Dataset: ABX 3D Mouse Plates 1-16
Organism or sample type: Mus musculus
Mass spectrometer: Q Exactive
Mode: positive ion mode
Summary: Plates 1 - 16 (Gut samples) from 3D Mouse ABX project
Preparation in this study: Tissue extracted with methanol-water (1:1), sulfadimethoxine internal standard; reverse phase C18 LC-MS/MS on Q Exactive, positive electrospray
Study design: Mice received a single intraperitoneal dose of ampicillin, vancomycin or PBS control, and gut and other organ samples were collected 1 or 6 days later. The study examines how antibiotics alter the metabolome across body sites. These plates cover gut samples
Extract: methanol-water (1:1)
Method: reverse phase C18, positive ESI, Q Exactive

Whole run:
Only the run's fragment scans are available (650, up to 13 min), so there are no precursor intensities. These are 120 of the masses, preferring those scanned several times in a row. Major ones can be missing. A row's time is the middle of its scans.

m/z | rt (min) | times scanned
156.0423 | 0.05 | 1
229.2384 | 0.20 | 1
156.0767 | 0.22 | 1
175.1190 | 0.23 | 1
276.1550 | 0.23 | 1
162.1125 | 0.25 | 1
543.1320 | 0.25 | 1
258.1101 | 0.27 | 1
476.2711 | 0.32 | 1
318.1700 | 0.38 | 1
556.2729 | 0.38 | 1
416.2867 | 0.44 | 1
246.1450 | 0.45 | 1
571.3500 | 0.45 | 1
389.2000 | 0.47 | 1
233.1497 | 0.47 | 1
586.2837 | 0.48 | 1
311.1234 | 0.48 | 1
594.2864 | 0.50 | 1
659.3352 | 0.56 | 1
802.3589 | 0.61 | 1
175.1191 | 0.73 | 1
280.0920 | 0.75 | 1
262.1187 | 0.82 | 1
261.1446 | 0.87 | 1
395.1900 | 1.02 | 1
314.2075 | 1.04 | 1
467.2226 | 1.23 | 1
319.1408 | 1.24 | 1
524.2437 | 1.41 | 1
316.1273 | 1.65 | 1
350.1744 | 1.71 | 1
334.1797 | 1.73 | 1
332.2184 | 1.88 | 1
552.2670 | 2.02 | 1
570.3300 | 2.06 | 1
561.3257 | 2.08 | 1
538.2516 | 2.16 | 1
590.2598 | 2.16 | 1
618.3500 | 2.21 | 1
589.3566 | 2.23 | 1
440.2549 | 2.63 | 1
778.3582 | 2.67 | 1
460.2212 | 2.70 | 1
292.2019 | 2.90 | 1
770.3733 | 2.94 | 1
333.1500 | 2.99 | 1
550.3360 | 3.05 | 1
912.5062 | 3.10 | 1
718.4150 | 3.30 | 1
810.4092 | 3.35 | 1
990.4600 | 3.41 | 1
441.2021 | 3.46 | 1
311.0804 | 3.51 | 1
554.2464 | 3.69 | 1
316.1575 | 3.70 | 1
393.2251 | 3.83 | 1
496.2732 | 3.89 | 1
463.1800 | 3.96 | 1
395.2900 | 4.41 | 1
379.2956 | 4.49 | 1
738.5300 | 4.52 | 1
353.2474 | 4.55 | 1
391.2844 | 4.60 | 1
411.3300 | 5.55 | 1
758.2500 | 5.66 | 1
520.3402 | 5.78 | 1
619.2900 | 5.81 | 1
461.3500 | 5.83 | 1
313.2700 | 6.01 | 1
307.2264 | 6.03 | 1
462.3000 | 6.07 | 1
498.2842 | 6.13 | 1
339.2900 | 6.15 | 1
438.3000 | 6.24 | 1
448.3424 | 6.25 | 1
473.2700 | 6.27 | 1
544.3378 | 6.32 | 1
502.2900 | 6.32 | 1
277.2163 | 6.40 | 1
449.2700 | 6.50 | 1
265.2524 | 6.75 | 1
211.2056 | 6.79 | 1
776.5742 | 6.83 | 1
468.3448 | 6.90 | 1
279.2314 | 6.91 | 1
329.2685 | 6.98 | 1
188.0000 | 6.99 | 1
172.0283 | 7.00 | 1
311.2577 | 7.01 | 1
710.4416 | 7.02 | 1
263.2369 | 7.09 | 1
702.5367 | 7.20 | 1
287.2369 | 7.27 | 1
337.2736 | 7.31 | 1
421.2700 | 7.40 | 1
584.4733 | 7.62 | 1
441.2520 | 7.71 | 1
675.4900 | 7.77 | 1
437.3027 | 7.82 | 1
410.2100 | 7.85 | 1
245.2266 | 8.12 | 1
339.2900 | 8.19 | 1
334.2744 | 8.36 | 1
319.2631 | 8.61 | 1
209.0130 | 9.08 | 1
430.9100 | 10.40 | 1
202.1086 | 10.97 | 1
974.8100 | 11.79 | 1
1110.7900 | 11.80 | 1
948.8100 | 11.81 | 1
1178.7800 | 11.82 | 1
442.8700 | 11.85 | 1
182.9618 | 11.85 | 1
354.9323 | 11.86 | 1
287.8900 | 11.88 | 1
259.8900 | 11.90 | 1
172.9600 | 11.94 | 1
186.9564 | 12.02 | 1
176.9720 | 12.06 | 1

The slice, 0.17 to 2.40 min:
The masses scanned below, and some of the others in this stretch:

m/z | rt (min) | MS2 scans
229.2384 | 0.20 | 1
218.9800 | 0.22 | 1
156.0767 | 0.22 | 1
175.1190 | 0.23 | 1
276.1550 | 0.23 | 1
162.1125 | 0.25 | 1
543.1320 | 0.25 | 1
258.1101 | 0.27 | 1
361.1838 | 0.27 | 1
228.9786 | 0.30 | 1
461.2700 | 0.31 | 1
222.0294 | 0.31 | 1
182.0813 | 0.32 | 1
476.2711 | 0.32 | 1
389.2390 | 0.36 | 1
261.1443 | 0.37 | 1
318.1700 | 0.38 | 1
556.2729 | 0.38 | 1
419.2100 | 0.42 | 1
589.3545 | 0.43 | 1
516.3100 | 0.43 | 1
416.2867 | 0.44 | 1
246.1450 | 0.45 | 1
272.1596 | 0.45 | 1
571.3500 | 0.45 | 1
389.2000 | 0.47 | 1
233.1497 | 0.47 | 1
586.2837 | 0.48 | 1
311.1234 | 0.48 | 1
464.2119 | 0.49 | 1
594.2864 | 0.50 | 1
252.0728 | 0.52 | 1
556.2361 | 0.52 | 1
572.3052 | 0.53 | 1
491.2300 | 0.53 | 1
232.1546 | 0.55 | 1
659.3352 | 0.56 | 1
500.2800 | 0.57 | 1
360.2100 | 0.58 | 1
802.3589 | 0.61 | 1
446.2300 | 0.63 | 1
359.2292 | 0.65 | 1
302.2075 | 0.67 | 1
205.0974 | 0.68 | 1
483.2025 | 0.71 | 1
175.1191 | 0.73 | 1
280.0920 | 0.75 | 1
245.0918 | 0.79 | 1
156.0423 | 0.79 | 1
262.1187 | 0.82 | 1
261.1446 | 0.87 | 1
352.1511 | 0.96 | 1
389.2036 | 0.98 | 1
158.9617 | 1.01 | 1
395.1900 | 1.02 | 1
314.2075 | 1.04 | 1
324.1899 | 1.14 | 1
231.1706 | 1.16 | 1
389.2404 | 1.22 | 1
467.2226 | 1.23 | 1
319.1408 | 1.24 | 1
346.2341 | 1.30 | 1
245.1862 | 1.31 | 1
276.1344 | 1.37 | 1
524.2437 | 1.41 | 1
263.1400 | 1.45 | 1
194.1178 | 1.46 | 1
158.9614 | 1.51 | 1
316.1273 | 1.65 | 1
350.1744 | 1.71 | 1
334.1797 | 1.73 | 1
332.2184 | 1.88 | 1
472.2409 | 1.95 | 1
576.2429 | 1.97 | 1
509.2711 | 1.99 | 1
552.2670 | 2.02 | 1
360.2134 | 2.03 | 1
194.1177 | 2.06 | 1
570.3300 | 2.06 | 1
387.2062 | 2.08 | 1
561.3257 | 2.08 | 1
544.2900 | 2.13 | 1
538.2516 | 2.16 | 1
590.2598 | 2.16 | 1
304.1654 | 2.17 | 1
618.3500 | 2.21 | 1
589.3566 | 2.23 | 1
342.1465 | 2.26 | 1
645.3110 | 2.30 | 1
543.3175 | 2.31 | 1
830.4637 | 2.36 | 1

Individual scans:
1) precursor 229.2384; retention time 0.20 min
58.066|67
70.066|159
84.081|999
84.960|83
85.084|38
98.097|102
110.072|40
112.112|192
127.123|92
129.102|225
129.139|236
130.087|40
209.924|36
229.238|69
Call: Composition C12H29N4+; not identified further. (p = 0.99). Class: Organonitrogen compounds.
Chance of each structure for C12H28N4 [M+H]+: 0.48 CC=NCCCNCCCCNCCCN | 0.52 something else
Assigned peaks: m/z 58.066 C3H8N+ loss of C9H21N3 | m/z 70.066 C4H8N+ loss of C8H21N3 | m/z 84.081 C5H10N+ loss of C7H19N3 | m/z 98.097 C6H12N+ loss of C6H17N3 | m/z 112.112 C7H14N+ loss of C5H15N3 | m/z 127.123 C7H15N2+ loss of C5H14N2 | m/z 129.139 C7H17N2+ loss of C5H12N2 | m/z 229.238 precursor

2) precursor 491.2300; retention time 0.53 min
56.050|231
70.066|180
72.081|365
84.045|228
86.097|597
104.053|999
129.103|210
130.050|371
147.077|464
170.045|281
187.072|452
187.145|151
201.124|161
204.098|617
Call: Ion C19H35N6O7S+, likely [M+H]+ of C19H34N6O7S; structure open. (p = 0.91).
Chance of each structure for C19H34N6O7S [M+H]+: 0.12 CSCCC(NC(=O)CNC(=O)C(N)C(C)C)C(=O)NCC(=O)NC(CCC(N)=O)C(=O)O | 0.07 CSCCC(NC(=O)C(NC(=O)CN)C(C)C)C(=O)NCC(=O)NC(CCC(N)=O)C(=O)O (in silico) | 0.81 something else
Assigned peaks: m/z 56.050 C3H6N+ | m/z 70.066 C4H8N+ | m/z 72.081 C4H10N+ | m/z 84.045 C4H6NO+ | m/z 86.097 C5H12N+ | m/z 104.053 C4H10NS+ | m/z 129.103 C6H13N2O+ | m/z 130.050 C5H8NO3+ | m/z 147.077 C5H11N2O3+ | m/z 170.045 C7H8NO4+ | m/z 187.072 C7H11N2O4+ | m/z 187.145 C9H19N2O2+ | m/z 201.124 C9H17N2O3+ | m/z 204.098 C7H14N3O4+

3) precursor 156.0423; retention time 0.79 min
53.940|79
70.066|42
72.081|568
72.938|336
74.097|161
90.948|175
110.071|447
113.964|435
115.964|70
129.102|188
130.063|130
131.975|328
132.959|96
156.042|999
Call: Reads as inorganic or metal-containing ion. This scan alone may not settle the call. (p = 0.78)

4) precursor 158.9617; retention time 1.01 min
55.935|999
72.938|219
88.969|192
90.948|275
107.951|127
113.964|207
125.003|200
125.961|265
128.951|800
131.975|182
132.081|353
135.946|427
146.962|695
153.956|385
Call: Reads as salt cluster ion. (p = 0.80)

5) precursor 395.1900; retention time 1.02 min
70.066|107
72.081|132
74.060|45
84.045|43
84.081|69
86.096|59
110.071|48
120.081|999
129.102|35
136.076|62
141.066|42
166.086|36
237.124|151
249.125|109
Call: Best ion formula, uncertain: C16H28N4NaO6+. This ion alone may not settle the call. (p = 0.53).
Assigned peaks: m/z 70.066 C4H8N+ | m/z 72.081 C4H10N+ | m/z 74.060 C3H8NO+ | m/z 84.045 C4H6NO+ | m/z 84.081 C5H10N+ | m/z 86.096 C5H12N+ | m/z 110.071 C5H8N3+ | m/z 120.081 C8H10N+ | m/z 136.076 C8H10NO+ | m/z 141.066 C6H9N2O2+ | m/z 237.124 C12H17N2O3+ loss of C4H11N2NaO3 | m/z 249.125 C13H17N2O3+

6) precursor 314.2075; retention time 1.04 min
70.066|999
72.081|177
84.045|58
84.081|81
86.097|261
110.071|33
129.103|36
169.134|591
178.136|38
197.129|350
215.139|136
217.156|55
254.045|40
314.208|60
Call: [M+H]+ of C15H27N3O4; a weak lead is Pro-Val-Val, CC(C)C(NC(=O)C(NC(=O)C1CCCN1)C(C)C)C(=O)O or something close to it. (p = 0.62).
Assigned peaks: m/z 70.066 C4H8N+ | m/z 72.081 C4H10N+ | m/z 84.045 C4H6NO+ | m/z 84.081 C5H10N+ | m/z 86.097 C5H12N+ | m/z 169.134 C9H17N2O+ loss of C6H11NO3 | m/z 197.129 C10H17N2O2+ loss of C5H11NO2 | m/z 215.139 C10H19N2O3+ loss of C5H9NO | m/z 217.156 C10H21N2O3+ loss of C5H7NO | m/z 314.208 precursor

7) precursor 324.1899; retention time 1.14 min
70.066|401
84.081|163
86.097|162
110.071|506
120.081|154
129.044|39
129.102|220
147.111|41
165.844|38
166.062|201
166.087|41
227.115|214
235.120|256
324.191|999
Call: Best ion formula, uncertain: C14H27N3NaO4+. Possibly formed in the source. (p = 0.83).
Assigned peaks: m/z 70.066 C4H8N+ | m/z 84.081 C5H10N+ | m/z 86.097 C5H12N+ | m/z 110.071 C5H8N3+ | m/z 120.081 C8H10N+ | m/z 129.044 C8H5N2+ | m/z 129.102 C6H13N2O+ loss of C8H14NNaO3 | m/z 166.062 C7H8N3O2+ | m/z 166.087 C9H12NO2+ | m/z 324.191 precursor

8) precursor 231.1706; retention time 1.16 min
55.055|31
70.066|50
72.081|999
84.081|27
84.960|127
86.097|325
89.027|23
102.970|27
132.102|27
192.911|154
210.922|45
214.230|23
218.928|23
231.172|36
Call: Ion C11H23N2O3+, likely [M+H]+ of C11H22N2O3; structure open. (p = 0.97). Class: Carboxylic acids and derivatives.
Chance of each structure for C11H22N2O3 [M+H]+: 0.18 Valylleucine, CC(C)CC(NC(=O)C(N)C(C)C)C(=O)O | 0.08 ValylIsoleucine, CCC(C)C(NC(=O)C(N)C(C)C)C(=O)O | 0.74 something else
Assigned peaks: m/z 70.066 C4H8N+ loss of C7H15NO3 | m/z 72.081 C4H10N+ loss of C7H13NO3 | m/z 86.097 C5H12N+ loss of C6H11NO3 | m/z 231.172 precursor

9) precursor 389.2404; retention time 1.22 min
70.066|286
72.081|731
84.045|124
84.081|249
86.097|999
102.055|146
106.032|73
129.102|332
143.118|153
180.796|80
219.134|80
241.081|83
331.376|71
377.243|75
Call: Ion C17H33N4O6+, likely [M+H]+ of C17H32N4O6; structure open. (p = 0.83).
Assigned peaks: m/z 70.066 C4H8N+ | m/z 72.081 C4H10N+ | m/z 84.045 C4H6NO+ | m/z 84.081 C5H10N+ | m/z 86.097 C5H12N+ | m/z 102.055 C4H8NO2+ | m/z 129.102 C6H13N2O+ | m/z 143.118 C7H15N2O+ | m/z 219.134 C9H19N2O4+ loss of C8H14N2O2

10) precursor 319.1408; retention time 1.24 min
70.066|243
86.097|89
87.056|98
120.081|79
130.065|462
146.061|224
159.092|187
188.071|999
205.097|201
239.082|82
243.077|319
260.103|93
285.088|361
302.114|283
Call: Likely Asn-Trp, NC(=O)CC(N)C(=O)NC(Cc1c[nH]c2ccccc12)C(=O)O or a close isomer (C15H18N4O4, [M+H]+). (p = 0.73). Class: Carboxylic acids and derivatives.
Assigned peaks: m/z 70.066 C4H8N+ | m/z 86.097 C5H12N+ | m/z 87.056 C3H7N2O+ | m/z 120.081 C8H10N+ loss of C7H9N3O4 | m/z 130.065 C9H8N+ loss of C6H11N3O4 | m/z 146.061 C9H8NO+ loss of C6H11N3O3 | m/z 159.092 C10H11N2+ loss of C5H8N2O4 | m/z 188.071 C11H10NO2+ loss of C4H9N3O2 | m/z 205.097 C11H13N2O2+ loss of C4H6N2O2 | m/z 239.082 C14H11N2O2+ | m/z 243.077 C13H11N2O3+ loss of C2H8N2O | m/z 260.103 C13H14N3O3+ loss of C2H5NO | m/z 302.114 C15H16N3O4+ loss of NH3

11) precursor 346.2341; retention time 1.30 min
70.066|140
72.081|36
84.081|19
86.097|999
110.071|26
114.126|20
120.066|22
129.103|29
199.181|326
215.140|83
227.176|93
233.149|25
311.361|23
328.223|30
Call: [M+H]+ of C16H31N3O5; a weak lead is Leu-Leu-Thr, CC(C)CC(N)C(=O)NC(CC(C)C)C(=O)NC(C(=O)O)C(C)O or something close to it. (p = 0.50).
Assigned peaks: m/z 70.066 C4H8N+ | m/z 86.097 C5H12N+ | m/z 199.181 C11H23N2O+ loss of C5H9NO4 | m/z 215.140 C10H19N2O3+ loss of C6H13NO2 | m/z 227.176 C12H23N2O2+ loss of C4H9NO3

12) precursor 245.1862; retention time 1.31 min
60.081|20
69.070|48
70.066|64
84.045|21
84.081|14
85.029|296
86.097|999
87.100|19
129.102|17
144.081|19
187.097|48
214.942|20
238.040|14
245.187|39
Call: [M+H]+ of C12H24N2O3; a weak lead is Leucylleucine, CC(C)CC(N)C(=O)NC(CC(C)C)C(=O)O or something close to it. (p = 0.55). Class: Carboxylic acids and derivatives.
Assigned peaks: m/z 69.070 C5H9+ loss of C7H16N2O3 | m/z 70.066 C4H8N+ loss of C8H17NO3 | m/z 85.029 C4H5O2+ loss of C8H20N2O | m/z 86.097 C5H12N+ loss of C7H13NO3 | m/z 245.187 precursor

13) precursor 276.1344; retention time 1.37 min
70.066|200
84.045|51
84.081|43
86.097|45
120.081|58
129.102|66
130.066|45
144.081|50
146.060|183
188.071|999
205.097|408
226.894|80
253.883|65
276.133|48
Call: Likely Alanyl-tryptophan, CC(N)C(=O)NC(Cc1c[nH]c2ccccc12)C(=O)O or a close isomer (C14H17N3O3, [M+H]+). (p = 0.71). Class: Carboxylic acids and derivatives.
Assigned peaks: m/z 70.066 C4H8N+ | m/z 84.045 C4H6NO+ loss of C10H12N2O2 | m/z 84.081 C5H10N+ loss of C9H8N2O3 | m/z 86.097 C5H12N+ loss of C9H6N2O3 | m/z 120.081 C8H10N+ loss of C6H8N2O3 | m/z 129.102 C6H13N2O+ loss of C8H5NO2 | m/z 130.066 C9H8N+ loss of C5H10N2O3 | m/z 144.081 C10H10N+ loss of C4H8N2O3 | m/z 146.060 C9H8NO+ loss of C5H10N2O2 | m/z 188.071 C11H10NO2+ loss of C3H8N2O | m/z 205.097 C11H13N2O2+ loss of C3H5NO | m/z 276.133 precursor

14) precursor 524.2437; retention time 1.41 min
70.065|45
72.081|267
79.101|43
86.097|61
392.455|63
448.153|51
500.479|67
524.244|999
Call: By mass alone: 86.097 C5H12N+, 72.081 C4H10N+, 70.065 C4H8N+. Possible markers: 86.097 (leucine or isoleucine immonium), 70.065 (proline immonium). Formula candidates: C33H34NO5+, score 0.28.

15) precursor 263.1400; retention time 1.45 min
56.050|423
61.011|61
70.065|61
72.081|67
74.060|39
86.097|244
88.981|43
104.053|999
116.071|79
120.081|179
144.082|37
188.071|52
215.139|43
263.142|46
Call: Best ion formula, uncertain: C14H19N2O3+. This scan alone may not settle the call. Much of the strong signal is not assigned to this ion.

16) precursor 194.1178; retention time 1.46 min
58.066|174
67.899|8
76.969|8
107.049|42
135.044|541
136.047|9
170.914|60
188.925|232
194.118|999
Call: [M]+ of C11H16NO2; a weak lead is (4-carboxyphenyl)methyl-trimethylazanium, C[N+](C)(C)Cc1ccc(C(=O)O)cc1 or something close to it. (p = 0.52). Class: Benzene and substituted derivatives.
Chance of each structure for C11H16NO2 [M]+: 0.43 (4-carboxyphenyl)methyl-trimethylazanium, C[N+](C)(C)Cc1ccc(C(=O)O)cc1 | 0.03 (3-carboxyphenyl)methyl-trimethylazanium, C[N+](C)(C)Cc1cccc(C(=O)O)c1 | 0.54 something else
Assigned peaks: m/z 58.066 C3H8N+ loss of C8H8O2 | m/z 107.049 C7H7O+ loss of C4H9NO | m/z 135.044 C8H7O2+ loss of C3H9N | m/z 194.118 precursor

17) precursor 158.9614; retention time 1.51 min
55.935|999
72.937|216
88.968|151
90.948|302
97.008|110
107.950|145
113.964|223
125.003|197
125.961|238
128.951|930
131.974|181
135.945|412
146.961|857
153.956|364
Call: Reads as salt cluster ion. (p = 0.80)

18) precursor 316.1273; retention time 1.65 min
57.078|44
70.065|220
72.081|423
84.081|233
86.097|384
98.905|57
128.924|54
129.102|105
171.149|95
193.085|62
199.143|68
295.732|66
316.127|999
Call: [M+Na]+ of C14H19N3O4; a weak lead is Phe-Gln, NC(=O)CCC(NC(=O)C(N)Cc1ccccc1)C(=O)O or something close to it. This spectrum alone may not be enough to confirm it. (p = 0.51).
Assigned peaks: m/z 70.065 C4H8N+ | m/z 72.081 C4H10N+ | m/z 84.081 C5H10N+ | m/z 86.097 C5H12N+ | m/z 129.102 C6H13N2O+ loss of C8H6NNaO3 | m/z 193.085 C11H13O3+ loss of C3H6N3NaO | m/z 316.127 precursor

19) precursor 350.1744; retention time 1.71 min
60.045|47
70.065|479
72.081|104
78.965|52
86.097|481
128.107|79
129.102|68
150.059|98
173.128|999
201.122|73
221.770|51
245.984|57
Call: Ion C14H28N3O5S+, likely [M+H]+ of C14H27N3O5S; structure open. (p = 0.97). Class: Carboxylic acids and derivatives.
Assigned peaks: m/z 60.045 C2H6NO+ | m/z 70.065 C4H8N+ | m/z 72.081 C4H10N+ | m/z 86.097 C5H12N+ | m/z 128.107 C7H14NO+ | m/z 129.102 C6H13N2O+ | m/z 150.059 C5H12NO2S+ | m/z 173.128 C8H17N2O2+ loss of C6H11NO3S

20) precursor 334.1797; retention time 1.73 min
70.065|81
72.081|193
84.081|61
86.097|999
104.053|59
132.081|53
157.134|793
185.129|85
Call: [M+H]+ of C14H27N3O4S; a weak lead is Ala-Leu-Met, CSCCC(NC(=O)C(CC(C)C)NC(=O)C(C)N)C(=O)O or something close to it. (p = 0.51).
Chance of each structure for C14H27N3O4S [M+H]+: 0.20 Ala-Leu-Met, CSCCC(NC(=O)C(CC(C)C)NC(=O)C(C)N)C(=O)O | 0.12 Ala-Ile-Met, CCC(C)C(NC(=O)C(C)N)C(=O)NC(CCSC)C(=O)O | 0.68 something else
Assigned peaks: m/z 70.065 C4H8N+ | m/z 72.081 C4H10N+ | m/z 84.081 C5H10N+ | m/z 86.097 C5H12N+ | m/z 104.053 C4H10NS+ | m/z 132.081 C9H10N+ | m/z 157.134 C8H17N2O+ loss of C6H11NO3S | m/z 185.129 C9H17N2O2+ loss of C5H11NO2S

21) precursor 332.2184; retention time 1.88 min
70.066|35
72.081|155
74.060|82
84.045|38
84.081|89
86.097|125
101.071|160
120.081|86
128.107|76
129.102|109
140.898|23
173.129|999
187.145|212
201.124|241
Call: Ion C15H30N3O5+, likely [M+H]+ of C15H29N3O5; structure open. (p = 0.98).
Chance of each structure for C15H29N3O5 [M+H]+: 0.20 Thr-Val-Leu, CC(C)CC(NC(=O)C(NC(=O)C(N)C(C)O)C(C)C)C(=O)O | 0.14 Thr-Val-Ile, CCC(C)C(NC(=O)C(NC(=O)C(N)C(C)O)C(C)C)C(=O)O | 0.66 something else
Assigned peaks: m/z 72.081 C4H10N+ | m/z 74.060 C3H8NO+ | m/z 84.081 C5H10N+ | m/z 86.097 C5H12N+ | m/z 101.071 C4H9N2O+ | m/z 120.081 C8H10N+ | m/z 128.107 C7H14NO+ | m/z 129.102 C6H13N2O+ | m/z 173.129 C8H17N2O2+ loss of C7H13NO3 | m/z 187.145 C9H19N2O2+ loss of C6H11NO3 | m/z 201.124 C9H17N2O3+ loss of C6H13NO2

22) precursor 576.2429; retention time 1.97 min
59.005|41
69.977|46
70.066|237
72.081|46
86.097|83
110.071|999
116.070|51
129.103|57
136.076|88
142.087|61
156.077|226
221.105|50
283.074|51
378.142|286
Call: By mass alone: 156.077 C6H10N3O2+, 136.076 C8H10NO+, 129.103 C6H13N2O+, 110.071 C5H8N3+, 86.097 C5H12N+, 70.066 C4H8N+. Possible markers: 110.071 (histidine immonium), 70.066 (proline immonium).

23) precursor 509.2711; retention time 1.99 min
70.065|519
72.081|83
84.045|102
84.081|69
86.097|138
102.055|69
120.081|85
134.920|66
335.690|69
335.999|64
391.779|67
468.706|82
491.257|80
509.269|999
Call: Formula candidates: C22H41N2O11+, score 0.52. Top candidate: [M+H]+ of C22H40N2O11. Assuming C22H41N2O11+: peaks explained: 120.081 C8H10N+, 102.055 C4H8NO2+, 86.097 C5H12N+, 84.081 C5H10N+, 84.045 C4H6NO+, 72.081 C4H10N+, 70.065 C4H8N+.

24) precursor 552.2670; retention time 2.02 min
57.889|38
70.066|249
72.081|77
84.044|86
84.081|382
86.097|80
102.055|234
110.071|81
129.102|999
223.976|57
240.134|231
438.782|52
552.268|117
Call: Ion C25H38N5O9+, likely [M+H]+ of C25H37N5O9; structure open. (p = 0.88). Class: Polypeptides. This scan alone may not settle the call.
Chance of each structure for C25H37N5O9 [M+H]+: 0.15 CC(O)C(NC(=O)C(NC(=O)C1CCCN1C(=O)C(Cc1ccccc1)NC(=O)C(N)CO)C(C)O)C(=O)O (in silico) | 0.85 something else
Assigned peaks: m/z 70.066 C4H8N+ | m/z 72.081 C4H10N+ | m/z 84.044 C4H6NO+ | m/z 84.081 C5H10N+ | m/z 86.097 C5H12N+ | m/z 102.055 C4H8NO2+ | m/z 110.071 C5H8N3+ | m/z 129.102 C6H13N2O+ | m/z 240.134 C11H18N3O3+ | m/z 552.268 precursor

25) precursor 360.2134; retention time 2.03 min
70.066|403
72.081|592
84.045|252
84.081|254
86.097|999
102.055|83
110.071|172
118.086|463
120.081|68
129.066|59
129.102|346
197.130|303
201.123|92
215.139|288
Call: [M+H]+ of C16H29N3O6; a weak lead is Glu-Ile-Val, CCC(C)C(NC(=O)C(N)CCC(=O)O)C(=O)NC(C(=O)O)C(C)C or something close to it. (p = 0.51). Class: Polypeptides.
Chance of each structure for C16H29N3O6 [M+H]+: 0.34 Glu-Ile-Val, CCC(C)C(NC(=O)C(N)CCC(=O)O)C(=O)NC(C(=O)O)C(C)C | 0.09 Glu-Leu-Val, CC(C)CC(NC(=O)C(N)CCC(=O)O)C(=O)NC(C(=O)O)C(C)C | 0.57 something else
Assigned peaks: m/z 70.066 C4H8N+ | m/z 72.081 C4H10N+ | m/z 84.045 C4H6NO+ | m/z 84.081 C5H10N+ | m/z 86.097 C5H12N+ | m/z 102.055 C4H8NO2+ | m/z 110.071 C5H8N3+ | m/z 118.086 C5H12NO2+ | m/z 120.081 C8H10N+ | m/z 129.066 C5H9N2O2+ | m/z 129.102 C6H13N2O+ | m/z 201.123 C9H17N2O3+ loss of C7H13NO3 | m/z 215.139 C10H19N2O3+ loss of C6H11NO3

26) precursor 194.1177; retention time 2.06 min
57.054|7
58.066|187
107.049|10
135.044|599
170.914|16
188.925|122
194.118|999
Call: [M]+ of C11H16NO2; best candidate, uncertain: (4-carboxyphenyl)methyl-trimethylazanium, C[N+](C)(C)Cc1ccc(C(=O)O)cc1. (p = 0.57).
Chance of each structure for C11H16NO2 [M]+: 0.57 (4-carboxyphenyl)methyl-trimethylazanium, C[N+](C)(C)Cc1ccc(C(=O)O)cc1 | 0.06 (3-carboxyphenyl)methyl-trimethylazanium, C[N+](C)(C)Cc1cccc(C(=O)O)c1 | 0.37 something else
Assigned peaks: m/z 58.066 C3H8N+ loss of C8H8O2 | m/z 135.044 C8H7O2+ loss of C3H9N | m/z 194.118 precursor

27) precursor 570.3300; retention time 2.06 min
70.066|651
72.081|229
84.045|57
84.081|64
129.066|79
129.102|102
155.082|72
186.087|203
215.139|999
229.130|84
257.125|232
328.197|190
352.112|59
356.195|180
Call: By mass alone: 155.082 C7H11N2O2+, 129.102 C6H13N2O+, 129.066 C5H9N2O2+, 84.081 C5H10N+, 84.045 C4H6NO+, 72.081 C4H10N+, 70.066 C4H8N+. Possible markers: 70.066 (proline immonium).

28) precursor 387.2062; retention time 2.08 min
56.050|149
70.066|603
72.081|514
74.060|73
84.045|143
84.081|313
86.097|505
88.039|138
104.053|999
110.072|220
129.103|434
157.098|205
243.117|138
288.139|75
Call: Best ion formula, uncertain: C17H31N4O4S+. This ion alone may not settle the call. (p = 0.67).
Assigned peaks: m/z 56.050 C3H6N+ | m/z 70.066 C4H8N+ | m/z 72.081 C4H10N+ | m/z 74.060 C3H8NO+ | m/z 84.045 C4H6NO+ | m/z 84.081 C5H10N+ | m/z 86.097 C5H12N+ | m/z 88.039 C3H6NO2+ | m/z 104.053 C4H10NS+ | m/z 110.072 C5H8N3+ | m/z 129.103 C6H13N2O+ | m/z 157.098 C7H13N2O2+ | m/z 243.117 C11H19N2O2S+ loss of C6H12N2O2

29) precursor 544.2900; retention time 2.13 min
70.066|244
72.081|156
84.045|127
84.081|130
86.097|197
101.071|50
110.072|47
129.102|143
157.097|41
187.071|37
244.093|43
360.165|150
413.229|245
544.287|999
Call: By mass alone: 157.097 C7H13N2O2+, 129.102 C6H13N2O+, 110.072 C5H8N3+, 101.071 C4H9N2O+, 86.097 C5H12N+, 84.081 C5H10N+, 84.045 C4H6NO+, 72.081 C4H10N+, 70.066 C4H8N+. Possible markers: 110.072 (histidine immonium), 86.097 (leucine or isoleucine immonium), 84.081 (lysine or pipecolate immonium).

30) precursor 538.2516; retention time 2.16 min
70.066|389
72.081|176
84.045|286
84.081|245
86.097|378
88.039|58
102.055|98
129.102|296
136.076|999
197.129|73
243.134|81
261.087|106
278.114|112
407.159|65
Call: Ion C24H36N5O9+, likely [M+H]+ of C24H35N5O9; structure open. (p = 0.78).
Assigned peaks: m/z 70.066 C4H8N+ | m/z 72.081 C4H10N+ | m/z 84.045 C4H6NO+ | m/z 84.081 C5H10N+ | m/z 86.097 C5H12N+ | m/z 88.039 C3H6NO2+ | m/z 102.055 C4H8NO2+ | m/z 129.102 C6H13N2O+ | m/z 136.076 C8H10NO+ | m/z 197.129 C10H17N2O2+ | m/z 243.134 C11H19N2O4+ | m/z 261.087 C13H13N2O4+ | m/z 278.114 C13H16N3O4+

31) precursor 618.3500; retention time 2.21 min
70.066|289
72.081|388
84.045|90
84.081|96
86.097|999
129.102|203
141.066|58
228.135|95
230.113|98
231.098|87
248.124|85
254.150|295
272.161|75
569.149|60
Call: By mass alone: 141.066 C6H9N2O2+, 129.102 C6H13N2O+, 86.097 C5H12N+, 84.081 C5H10N+, 84.045 C4H6NO+, 72.081 C4H10N+, 70.066 C4H8N+. Possible markers: 86.097 (leucine or isoleucine immonium), 70.066 (proline immonium).

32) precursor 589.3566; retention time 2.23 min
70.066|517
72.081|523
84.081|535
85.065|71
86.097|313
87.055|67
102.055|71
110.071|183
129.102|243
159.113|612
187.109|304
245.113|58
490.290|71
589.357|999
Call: By mass alone: 159.113 C7H15N2O2+, 129.102 C6H13N2O+, 110.071 C5H8N3+, 102.055 C4H8NO2+, 87.055 C3H7N2O+, 86.097 C5H12N+, 85.065 C5H9O+, 84.081 C5H10N+, 72.081 C4H10N+, 70.066 C4H8N+. Possible markers: 110.071 (histidine immonium), 86.097 (leucine or isoleucine immonium), 84.081 (lysine or pipecolate immonium).

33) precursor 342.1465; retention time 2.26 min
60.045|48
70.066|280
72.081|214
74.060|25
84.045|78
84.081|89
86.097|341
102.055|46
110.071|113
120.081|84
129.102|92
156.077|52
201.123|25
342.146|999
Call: Best ion formula, uncertain: C13H25N3NaO4S+. This ion alone may not settle the call. (p = 0.71).
Assigned peaks: m/z 60.045 C2H6NO+ | m/z 70.066 C4H8N+ | m/z 72.081 C4H10N+ | m/z 74.060 C3H8NO+ | m/z 84.045 C4H6NO+ | m/z 84.081 C5H10N+ | m/z 86.097 C5H12N+ | m/z 102.055 C4H8NO2+ | m/z 110.071 C5H8N3+ | m/z 120.081 C8H10N+ | m/z 129.102 C6H13N2O+ | m/z 156.077 C6H10N3O2+ loss of C7H15NaO2S | m/z 201.123 C9H17N2O3+ loss of C4H8NNaOS | m/z 342.146 precursor

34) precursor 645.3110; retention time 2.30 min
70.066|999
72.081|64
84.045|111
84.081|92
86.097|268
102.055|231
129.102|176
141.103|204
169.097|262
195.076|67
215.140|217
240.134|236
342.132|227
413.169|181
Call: Ion C27H45N6O12+, likely [M+H]+ of C27H44N6O12; structure open. (p = 0.87). Class: Polypeptides.
Assigned peaks: m/z 70.066 C4H8N+ | m/z 72.081 C4H10N+ | m/z 84.045 C4H6NO+ | m/z 84.081 C5H10N+ | m/z 86.097 C5H12N+ | m/z 102.055 C4H8NO2+ | m/z 129.102 C6H13N2O+ | m/z 141.103 C7H13N2O+ | m/z 169.097 C8H13N2O2+ | m/z 215.140 C10H19N2O3+ | m/z 240.134 C11H18N3O3+

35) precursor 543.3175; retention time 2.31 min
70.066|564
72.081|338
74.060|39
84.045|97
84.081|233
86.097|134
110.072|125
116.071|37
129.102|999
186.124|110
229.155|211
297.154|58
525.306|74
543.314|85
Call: By mass alone: 129.102 C6H13N2O+, 110.072 C5H8N3+, 86.097 C5H12N+, 84.081 C5H10N+, 84.045 C4H6NO+, 72.081 C4H10N+, 70.066 C4H8N+. Possible markers: 84.081 (lysine or pipecolate immonium), 70.066 (proline immonium). Formula candidates: C29H43N4O6+, score 0.32.

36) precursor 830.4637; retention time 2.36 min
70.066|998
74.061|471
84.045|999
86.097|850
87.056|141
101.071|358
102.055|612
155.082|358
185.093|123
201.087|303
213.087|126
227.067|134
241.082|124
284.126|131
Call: By mass alone: 155.082 C7H11N2O2+, 102.055 C4H8NO2+, 101.071 C4H9N2O+, 87.056 C3H7N2O+, 86.097 C5H12N+, 84.045 C4H6NO+, 74.061 C3H8NO+, 70.066 C4H8N+. Possible markers: 86.097 (leucine or isoleucine immonium), 84.045 (glutamate or glutamine fragment), 70.066 (proline immonium).

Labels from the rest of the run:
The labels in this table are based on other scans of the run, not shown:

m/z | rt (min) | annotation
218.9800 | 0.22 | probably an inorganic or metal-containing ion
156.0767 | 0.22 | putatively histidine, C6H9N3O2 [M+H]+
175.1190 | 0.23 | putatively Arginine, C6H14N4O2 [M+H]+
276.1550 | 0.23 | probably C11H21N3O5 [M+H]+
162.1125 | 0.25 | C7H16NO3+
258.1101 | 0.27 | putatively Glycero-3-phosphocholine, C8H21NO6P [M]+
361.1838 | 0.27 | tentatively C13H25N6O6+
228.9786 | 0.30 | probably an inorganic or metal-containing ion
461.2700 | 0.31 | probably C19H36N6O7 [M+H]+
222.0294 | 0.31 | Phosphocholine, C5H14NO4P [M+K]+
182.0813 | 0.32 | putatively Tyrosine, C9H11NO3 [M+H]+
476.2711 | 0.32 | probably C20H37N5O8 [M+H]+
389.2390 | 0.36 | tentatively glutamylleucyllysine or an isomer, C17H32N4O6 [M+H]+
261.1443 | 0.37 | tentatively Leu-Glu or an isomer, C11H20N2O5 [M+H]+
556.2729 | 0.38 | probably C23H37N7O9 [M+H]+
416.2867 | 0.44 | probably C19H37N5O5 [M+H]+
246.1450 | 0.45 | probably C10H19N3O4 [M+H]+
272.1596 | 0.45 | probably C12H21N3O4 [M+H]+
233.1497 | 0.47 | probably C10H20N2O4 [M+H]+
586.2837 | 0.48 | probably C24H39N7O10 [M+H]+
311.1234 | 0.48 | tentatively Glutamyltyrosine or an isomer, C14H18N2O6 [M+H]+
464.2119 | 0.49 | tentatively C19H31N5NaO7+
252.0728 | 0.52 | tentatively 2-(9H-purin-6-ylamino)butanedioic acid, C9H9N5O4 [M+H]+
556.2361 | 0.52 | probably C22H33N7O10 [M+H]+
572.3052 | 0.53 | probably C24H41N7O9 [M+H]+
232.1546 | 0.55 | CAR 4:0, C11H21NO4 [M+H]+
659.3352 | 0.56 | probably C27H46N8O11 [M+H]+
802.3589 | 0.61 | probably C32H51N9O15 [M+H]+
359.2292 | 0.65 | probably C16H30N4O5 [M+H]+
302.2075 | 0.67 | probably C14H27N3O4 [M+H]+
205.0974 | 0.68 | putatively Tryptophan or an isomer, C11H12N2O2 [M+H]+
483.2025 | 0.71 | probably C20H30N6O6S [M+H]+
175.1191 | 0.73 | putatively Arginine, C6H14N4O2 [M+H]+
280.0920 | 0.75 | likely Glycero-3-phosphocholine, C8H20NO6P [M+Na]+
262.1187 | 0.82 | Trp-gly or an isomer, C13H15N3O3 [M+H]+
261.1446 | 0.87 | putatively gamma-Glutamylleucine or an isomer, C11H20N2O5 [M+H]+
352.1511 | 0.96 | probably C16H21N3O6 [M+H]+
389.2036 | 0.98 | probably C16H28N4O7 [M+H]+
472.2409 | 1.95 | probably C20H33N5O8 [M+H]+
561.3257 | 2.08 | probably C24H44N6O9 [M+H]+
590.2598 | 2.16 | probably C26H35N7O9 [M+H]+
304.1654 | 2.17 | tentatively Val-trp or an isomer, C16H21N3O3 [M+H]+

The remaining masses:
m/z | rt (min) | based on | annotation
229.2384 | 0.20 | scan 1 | C12H29N4+
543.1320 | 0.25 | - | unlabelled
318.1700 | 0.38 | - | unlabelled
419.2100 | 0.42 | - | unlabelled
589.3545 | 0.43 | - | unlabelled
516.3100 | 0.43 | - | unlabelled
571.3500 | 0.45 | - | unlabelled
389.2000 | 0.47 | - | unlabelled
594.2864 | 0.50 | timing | probably [M+Na]+ of the molecule that gives 572.3052 (C24H41N7O9)
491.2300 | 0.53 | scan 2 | probably C19H34N6O7S [M+H]+
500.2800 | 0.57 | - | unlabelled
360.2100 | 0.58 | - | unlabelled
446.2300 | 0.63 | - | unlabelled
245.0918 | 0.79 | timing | probably [M+H-NH3]+ of the molecule that gives 262.1187 (Trp-gly or an isomer)
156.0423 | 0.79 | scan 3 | probably an inorganic or metal-containing ion
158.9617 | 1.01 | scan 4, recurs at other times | probably a salt cluster ion (perhaps background, or a peak's tail)
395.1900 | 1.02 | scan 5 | tentatively C16H28N4NaO6+
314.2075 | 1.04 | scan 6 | tentatively Pro-Val-Val or an isomer, C15H27N3O4 [M+H]+
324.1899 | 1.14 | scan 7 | tentatively C14H27N3NaO4+
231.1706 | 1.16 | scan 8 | probably C11H22N2O3 [M+H]+
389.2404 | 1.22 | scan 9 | probably C17H32N4O6 [M+H]+
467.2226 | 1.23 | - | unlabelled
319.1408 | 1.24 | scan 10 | likely Asn-Trp or an isomer, C15H18N4O4 [M+H]+
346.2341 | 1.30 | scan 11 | tentatively Leu-Leu-Thr or an isomer, C16H31N3O5 [M+H]+
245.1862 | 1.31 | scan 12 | tentatively Leucylleucine or an isomer, C12H24N2O3 [M+H]+
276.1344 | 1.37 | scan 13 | likely Alanyl-tryptophan or an isomer, C14H17N3O3 [M+H]+
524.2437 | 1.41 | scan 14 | unlabelled
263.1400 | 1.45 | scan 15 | tentatively C14H19N2O3+ (the spectrum may be mixed)
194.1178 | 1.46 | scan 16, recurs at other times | tentatively (4-carboxyphenyl)methyl-trimethylazanium or an isomer, C11H16NO2 [M]+, usually a lab contaminant (perhaps background, or a peak's tail)
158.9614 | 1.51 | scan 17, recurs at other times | probably a salt cluster ion (perhaps background, or a peak's tail)
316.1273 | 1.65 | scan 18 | tentatively Phe-Gln or an isomer, C14H19N3O4 [M+Na]+
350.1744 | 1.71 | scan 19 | probably C14H27N3O5S [M+H]+
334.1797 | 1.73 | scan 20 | tentatively Ala-Leu-Met or an isomer, C14H27N3O4S [M+H]+
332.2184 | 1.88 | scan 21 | probably C15H29N3O5 [M+H]+
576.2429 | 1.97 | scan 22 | unlabelled
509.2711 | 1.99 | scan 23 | unlabelled
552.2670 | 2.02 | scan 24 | probably C25H37N5O9 [M+H]+
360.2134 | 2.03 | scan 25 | tentatively Glu-Ile-Val or an isomer, C16H29N3O6 [M+H]+
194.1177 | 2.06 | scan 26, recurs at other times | tentatively (4-carboxyphenyl)methyl-trimethylazanium, C11H16NO2 [M]+, usually a lab contaminant (perhaps background, or a peak's tail)
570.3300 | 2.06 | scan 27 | unlabelled
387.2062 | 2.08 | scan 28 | tentatively C17H31N4O4S+
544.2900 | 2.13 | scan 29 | unlabelled
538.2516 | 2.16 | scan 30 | probably C24H35N5O9 [M+H]+
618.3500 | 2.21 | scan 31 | unlabelled
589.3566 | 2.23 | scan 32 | unlabelled
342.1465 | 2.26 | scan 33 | tentatively C13H25N3NaO4S+
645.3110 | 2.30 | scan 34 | probably C27H44N6O12 [M+H]+
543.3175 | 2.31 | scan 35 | unlabelled
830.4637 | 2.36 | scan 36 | unlabelled

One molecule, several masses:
- At 0.53 min, 2 masses probably come from one molecule, C24H41N7O9: 572.3052 [M+H]+ and 594.2864 [M+Na]+.
- At 0.82 min, 2 masses probably come from one molecule, Trp-gly or an isomer (C13H15N3O3): 262.1187 [M+H]+ and 245.0918 [M+H-NH3]+.